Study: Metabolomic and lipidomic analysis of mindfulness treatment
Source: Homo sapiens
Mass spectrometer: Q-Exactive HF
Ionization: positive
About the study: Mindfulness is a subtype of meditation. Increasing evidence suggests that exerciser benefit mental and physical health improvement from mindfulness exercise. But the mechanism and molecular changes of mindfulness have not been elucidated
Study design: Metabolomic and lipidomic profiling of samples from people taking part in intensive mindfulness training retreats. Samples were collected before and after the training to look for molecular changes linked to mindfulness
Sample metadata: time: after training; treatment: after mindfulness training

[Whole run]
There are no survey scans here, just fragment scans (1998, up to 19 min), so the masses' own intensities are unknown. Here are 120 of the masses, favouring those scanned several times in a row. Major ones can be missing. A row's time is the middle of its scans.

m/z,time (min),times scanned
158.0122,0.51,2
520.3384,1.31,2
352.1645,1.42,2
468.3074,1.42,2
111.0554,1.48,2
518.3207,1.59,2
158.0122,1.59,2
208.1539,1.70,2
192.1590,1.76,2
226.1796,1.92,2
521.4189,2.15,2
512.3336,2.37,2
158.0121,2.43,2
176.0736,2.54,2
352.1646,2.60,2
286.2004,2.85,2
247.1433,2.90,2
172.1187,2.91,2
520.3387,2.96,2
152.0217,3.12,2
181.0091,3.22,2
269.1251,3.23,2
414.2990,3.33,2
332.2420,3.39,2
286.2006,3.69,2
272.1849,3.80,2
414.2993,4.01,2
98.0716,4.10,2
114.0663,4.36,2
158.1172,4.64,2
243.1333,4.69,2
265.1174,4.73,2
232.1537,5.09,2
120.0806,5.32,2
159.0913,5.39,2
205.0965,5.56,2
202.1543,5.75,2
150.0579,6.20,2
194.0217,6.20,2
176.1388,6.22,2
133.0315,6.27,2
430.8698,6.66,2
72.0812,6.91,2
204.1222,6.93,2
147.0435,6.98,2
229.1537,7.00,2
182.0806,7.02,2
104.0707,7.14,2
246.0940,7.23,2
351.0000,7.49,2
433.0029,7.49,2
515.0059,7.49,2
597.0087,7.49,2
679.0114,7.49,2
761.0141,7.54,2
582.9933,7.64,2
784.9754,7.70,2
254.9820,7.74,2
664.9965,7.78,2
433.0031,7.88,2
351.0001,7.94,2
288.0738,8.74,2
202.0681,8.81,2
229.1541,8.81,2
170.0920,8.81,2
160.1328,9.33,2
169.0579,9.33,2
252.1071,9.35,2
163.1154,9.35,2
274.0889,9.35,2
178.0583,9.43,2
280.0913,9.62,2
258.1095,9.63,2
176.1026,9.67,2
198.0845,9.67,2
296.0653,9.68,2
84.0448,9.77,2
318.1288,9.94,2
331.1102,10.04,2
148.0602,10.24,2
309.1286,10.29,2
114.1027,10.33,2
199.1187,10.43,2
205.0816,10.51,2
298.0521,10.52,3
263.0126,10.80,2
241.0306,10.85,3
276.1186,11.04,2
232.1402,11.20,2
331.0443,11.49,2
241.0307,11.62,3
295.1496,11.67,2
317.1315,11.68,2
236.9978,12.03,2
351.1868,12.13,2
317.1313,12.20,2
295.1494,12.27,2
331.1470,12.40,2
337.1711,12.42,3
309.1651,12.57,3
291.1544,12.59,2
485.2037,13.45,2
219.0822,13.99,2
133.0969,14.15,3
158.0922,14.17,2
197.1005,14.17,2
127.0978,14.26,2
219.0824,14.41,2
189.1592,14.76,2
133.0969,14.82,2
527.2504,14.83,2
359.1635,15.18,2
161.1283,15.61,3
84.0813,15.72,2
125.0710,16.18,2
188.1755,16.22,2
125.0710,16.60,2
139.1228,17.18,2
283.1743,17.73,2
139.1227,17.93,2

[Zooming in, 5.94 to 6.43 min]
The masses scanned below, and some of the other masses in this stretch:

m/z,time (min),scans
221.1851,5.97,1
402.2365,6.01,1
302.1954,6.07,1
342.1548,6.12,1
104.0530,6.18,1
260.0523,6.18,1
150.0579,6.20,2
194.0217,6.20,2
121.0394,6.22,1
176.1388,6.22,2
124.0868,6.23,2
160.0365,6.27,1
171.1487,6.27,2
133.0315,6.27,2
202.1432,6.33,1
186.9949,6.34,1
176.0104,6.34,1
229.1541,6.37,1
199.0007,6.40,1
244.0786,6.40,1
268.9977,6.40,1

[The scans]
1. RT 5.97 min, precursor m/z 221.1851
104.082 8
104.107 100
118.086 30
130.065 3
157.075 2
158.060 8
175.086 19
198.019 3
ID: Tentative composition C10H25N2O3+. (p = 0.50).
Peaks:
  m/z 118.086 C5H12NO2+
  m/z 104.107 C5H14NO+

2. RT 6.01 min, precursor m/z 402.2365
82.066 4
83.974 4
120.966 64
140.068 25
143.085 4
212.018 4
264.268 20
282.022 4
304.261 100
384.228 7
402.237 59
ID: Likely the lipid SPBP 18:1;O2 (C18H38NO5P, [M+Na]+). (p = 0.83).
Peaks:
  m/z 402.237 precursor
  m/z 384.228 C18H36NNaO4P+ (H2O lost)
  m/z 304.261 C18H35NNaO+ (H3PO4 lost)
  m/z 140.068 C5H11NNaO2+

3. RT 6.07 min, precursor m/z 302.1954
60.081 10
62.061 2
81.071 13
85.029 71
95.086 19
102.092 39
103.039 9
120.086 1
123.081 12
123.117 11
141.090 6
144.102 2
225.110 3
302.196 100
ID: CAR 8:1;O, C15H27NO5, [M+H]+; acylcarnitine by its class-specific fragments. The places of the oxygens and of any double bond are not determined.
Peaks:
  m/z 302.196 precursor
  m/z 141.090 C8H13O2+
  m/z 123.117 C9H15+
  m/z 123.081 C8H11O+
  m/z 103.039 C4H7O3+
  m/z 102.092 C5H12NO+
  m/z 95.086 C7H11+
  m/z 85.029 C4H5O2+
  m/z 81.071 C6H9+
  m/z 60.081 C3H10N+

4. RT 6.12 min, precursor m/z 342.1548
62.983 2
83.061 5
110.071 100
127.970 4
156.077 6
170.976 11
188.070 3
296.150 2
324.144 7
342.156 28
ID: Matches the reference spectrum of His Trp from METLIN. Formula C17H19N5O3, ion [M+H]+, structure C(c1c[nH]cn1)C(N)C(=O)NC(Cc1c[nH]c2ccccc12)C(=O)O. Compound class: Carboxylic acids and derivatives.
Peaks:
  m/z 342.156 precursor
  m/z 296.150 C16H18N5O+ (CH2O2 lost)
  m/z 188.070 C11H10NO2+ (piece *C(Cc1c[nH]c2ccccc12)C(=O)O)
  m/z 156.077 C6H10N3O2+
  m/z 110.071 C5H8N3+ histidine immonium
  m/z 83.061 C4H7N2+ (piece *Cc1c[nH]cn1)

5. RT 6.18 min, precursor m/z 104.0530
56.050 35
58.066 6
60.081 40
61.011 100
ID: Ion formula C4H10NS+; adduct and structure open. May be an in-source fragment. (p = 1.00).
Peaks:
  m/z 61.011 C2H5S+ (C2H5N lost)
  m/z 60.081 C3H10N+ (CS lost)
  m/z 58.066 C3H8N+ (CH2S lost)
  m/z 56.050 C3H6N+ (CH4S lost)

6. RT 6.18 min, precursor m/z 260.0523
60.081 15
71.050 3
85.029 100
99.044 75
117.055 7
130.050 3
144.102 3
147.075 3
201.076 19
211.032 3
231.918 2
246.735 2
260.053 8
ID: Formula candidates: C6H15NO8P+, score 0.58; C8H15KNO6+, score 0.18; C11H9F3NO3+, score 0.13. If C6H15NO8P+: fragment formulas: 117.055 C5H9O3+, 99.044 C5H7O2+, 85.029 C4H5O2+, 60.081 C3H10N+.

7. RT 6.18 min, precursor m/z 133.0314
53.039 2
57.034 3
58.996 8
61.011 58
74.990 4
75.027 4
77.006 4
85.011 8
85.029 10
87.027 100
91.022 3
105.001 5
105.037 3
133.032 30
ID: C5H9O2S+; most likely C5H8O2S as [M+H]+. No structure assigned. (p = 0.93). Likely class: Lactones.
Peaks:
  m/z 133.032 precursor
  m/z 105.001 C3H5O2S+ (C2H4 lost)
  m/z 87.027 C4H7S+ (CH2O2 lost)
  m/z 85.029 C4H5O2+ (CH4S lost)
  m/z 85.011 C4H5S+ (CH4O2 lost)
  m/z 77.006 C2H5OS+ (C3H4O lost)
  m/z 75.027 C3H7S+ (C2H2O2 lost)
  m/z 74.990 C2H3OS+ (C3H6O lost)
  m/z 61.011 C2H5S+ (C3H4O2 lost)
  m/z 58.996 C2H3S+ (C3H6O2 lost)
Candidates for C5H8O2S [M+H]+, with the chance of each:
  3-methylsulfanyloxolan-2-one, CSC1CCOC1=O 0.42
  something else 0.58

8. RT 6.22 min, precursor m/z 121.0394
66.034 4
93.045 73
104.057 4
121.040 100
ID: Tentative composition C6H5N2O+. (p = 0.66).
Peaks:
  m/z 121.040 precursor
  m/z 93.045 C5H5N2+ (CO lost)
  m/z 66.034 C4H4N+ (C2HNO lost)

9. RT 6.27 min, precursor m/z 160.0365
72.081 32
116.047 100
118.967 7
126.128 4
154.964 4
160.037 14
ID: C7H7NNaO2+; most likely C7H7NO2 as [M+Na]+. No structure assigned. (p = 0.93).
Peaks:
  m/z 160.037 precursor
  m/z 116.047 C6H7NNa+ (CO2 lost)
Candidates for C7H7NO2 [M+Na]+, with the chance of each:
  2-Pyridylacetic acid, O=C(O)Cc1ccccn1 0.14
  6-methylpyridine-2-carboxylic acid, Cc1cccc(C(=O)O)n1 0.03
  something else 0.83

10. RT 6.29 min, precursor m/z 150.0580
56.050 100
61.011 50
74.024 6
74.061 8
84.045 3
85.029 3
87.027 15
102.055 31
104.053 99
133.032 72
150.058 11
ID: Putatively Methionine (C5H11NO2S, [M+H]+): CSCCC(N)C(=O)O. Compound class: Organic acids and derivatives > Carboxylic acids and derivatives.
Peaks:
  m/z 150.058 precursor
  m/z 133.032 C5H9O2S+ (NH3 lost)
  m/z 104.053 C4H10NS+ (CH2O2 lost)
  m/z 102.055 C4H8NO2+ (CH4S lost)
  m/z 87.027 C4H7S+ (CH5NO2 lost)
  m/z 85.029 C4H5O2+
  m/z 84.045 C4H6NO+
  m/z 74.061 C3H8NO+ (C2H4OS lost)
  m/z 74.024 C2H4NO2+ (C3H8S lost)
  m/z 61.011 C2H5S+ (C3H7NO2 lost)
  m/z 56.050 C3H6N+ (C2H6O2S lost)

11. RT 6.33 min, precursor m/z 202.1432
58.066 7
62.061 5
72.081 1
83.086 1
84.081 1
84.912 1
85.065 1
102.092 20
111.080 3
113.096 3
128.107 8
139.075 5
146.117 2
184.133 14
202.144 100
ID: Ion formula C10H20NO3+; adduct and structure open. (p = 0.99).
Peaks:
  m/z 202.144 precursor
  m/z 184.133 C10H18NO2+ (H2O lost)
  m/z 146.117 C7H16NO2+ (C3H4O lost)
  m/z 139.075 C8H11O2+
  m/z 128.107 C7H14NO+ (C3H6O2 lost)
  m/z 113.096 C7H13O+ (C3H7NO2 lost)
  m/z 111.080 C7H11O+ (C3H9NO2 lost)
  m/z 102.092 C5H12NO+
  m/z 62.061 C2H8NO+
  m/z 58.066 C3H8N+

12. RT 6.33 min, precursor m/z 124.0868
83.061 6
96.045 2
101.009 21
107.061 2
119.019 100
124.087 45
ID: Tentative composition C6H10N3+. This spectrum alone may not be enough to confirm it. Some main peaks are unassigned, so the spectrum may be mixed.

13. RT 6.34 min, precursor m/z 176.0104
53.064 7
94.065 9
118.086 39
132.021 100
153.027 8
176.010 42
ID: Elutes with scan 9, and together they fit one molecule, C7H7NO2, as [M+Na]+ there and [M+K]+ here. From this scan alone: Losses from the precursor: CO2 to 132.021.

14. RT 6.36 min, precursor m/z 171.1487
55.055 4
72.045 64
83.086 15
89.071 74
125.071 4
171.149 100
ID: C9H19N2O+; most likely C9H18N2O as [M+H]+. No structure assigned. (p = 0.90).
Peaks:
  m/z 171.149 precursor
  m/z 89.071 C3H9N2O+ (C6H10 lost)
  m/z 83.086 C6H11+ (C3H8N2O lost)
  m/z 72.045 C3H6NO+ (C6H13N lost)
  m/z 55.055 C4H7+
Candidates for C9H18N2O [M+H]+, with the chance of each:
  3-Cyclohexyl-1,1-dimethylurea, CN(C)C(=O)NC1CCCCC1 0.28
  something else 0.72

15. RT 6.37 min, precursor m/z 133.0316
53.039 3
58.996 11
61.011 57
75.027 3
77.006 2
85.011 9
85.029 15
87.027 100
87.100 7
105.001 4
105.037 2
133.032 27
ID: Elutes with scan 10, and together they fit one molecule, C5H11NO2S, as [M+H]+ there and [M+H-NH3]+ here. The ion is then C5H9O2S+.
Peaks:
  m/z 133.032 precursor
  m/z 87.027 C4H7S+ (CH2O2 lost)
  m/z 85.029 C4H5O2+ (CH4S lost)
  m/z 85.011 C4H5S+ (CH4O2 lost)
  m/z 61.011 C2H5S+ (C3H4O2 lost)
  m/z 58.996 C2H3S+ (C3H6O2 lost)
Candidates for C5H8O2S [M+H]+, with the chance of each:
  3-methylsulfanyloxolan-2-one, CSC1CCOC1=O 0.42
  something else 0.58

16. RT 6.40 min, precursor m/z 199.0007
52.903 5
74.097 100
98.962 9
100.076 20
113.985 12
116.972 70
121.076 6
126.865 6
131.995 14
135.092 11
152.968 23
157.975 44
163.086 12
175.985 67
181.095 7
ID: Reads as inorganic or metal-containing ion. (p = 0.80)

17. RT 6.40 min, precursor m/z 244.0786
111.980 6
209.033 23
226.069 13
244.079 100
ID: Tentative composition C8H15NNaO6+.

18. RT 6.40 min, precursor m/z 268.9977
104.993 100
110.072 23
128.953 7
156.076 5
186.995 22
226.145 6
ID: Likely salt cluster ion: C6H9O6Na4+. (p = 0.97)

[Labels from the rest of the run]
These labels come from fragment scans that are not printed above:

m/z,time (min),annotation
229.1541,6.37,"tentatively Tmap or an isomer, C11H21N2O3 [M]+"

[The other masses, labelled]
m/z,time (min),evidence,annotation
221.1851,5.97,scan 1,tentatively C10H25N2O3+
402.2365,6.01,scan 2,"likely SPBP 18:1;O2, C18H38NO5P [M+Na]+"
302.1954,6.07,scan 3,"CAR 8:1;O, C15H27NO5 [M+H]+"
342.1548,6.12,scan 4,"putatively His Trp from METLIN, C17H19N5O3 [M+H]+"
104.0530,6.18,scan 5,C4H10NS+
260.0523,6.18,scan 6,unknown
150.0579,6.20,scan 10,"putatively Methionine, C5H11NO2S [M+H]+"
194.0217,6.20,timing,probably [M+2Na-H]+ of the molecule that gives 150.0579 (putatively Methionine)
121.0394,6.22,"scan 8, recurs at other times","tentatively C6H5N2O+ (perhaps background, or a peak's tail)"
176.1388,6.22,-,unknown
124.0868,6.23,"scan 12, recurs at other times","tentatively C6H10N3+ (the spectrum may be mixed) (perhaps background, or a peak's tail)"
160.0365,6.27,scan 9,probably C7H7NO2 [M+Na]+
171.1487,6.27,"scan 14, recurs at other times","probably C9H18N2O [M+H]+ (perhaps background, or a peak's tail)"
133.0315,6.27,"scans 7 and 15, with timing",probably [M+H-NH3]+ of the molecule that gives 150.0579 (putatively Methionine)
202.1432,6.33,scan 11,C10H20NO3+
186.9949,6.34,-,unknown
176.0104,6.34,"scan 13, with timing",probably [M+K]+ of the molecule that gives 160.0365 (C7H7NO2)
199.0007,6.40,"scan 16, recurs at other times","probably an inorganic or metal-containing ion (perhaps background, or a peak's tail)"
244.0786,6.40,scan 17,tentatively C8H15NNaO6+
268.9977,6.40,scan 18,probably a salt cluster ion

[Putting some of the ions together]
- At 6.20 min, 3 masses probably come from one molecule, putatively Methionine (C5H11NO2S): 150.0579 [M+H]+, 194.0217 [M+2Na-H]+ and 133.0315 [M+H-NH3]+.
- At 6.27 min, 2 masses probably come from one molecule, C7H7NO2: 160.0365 [M+Na]+ and 176.0104 [M+K]+.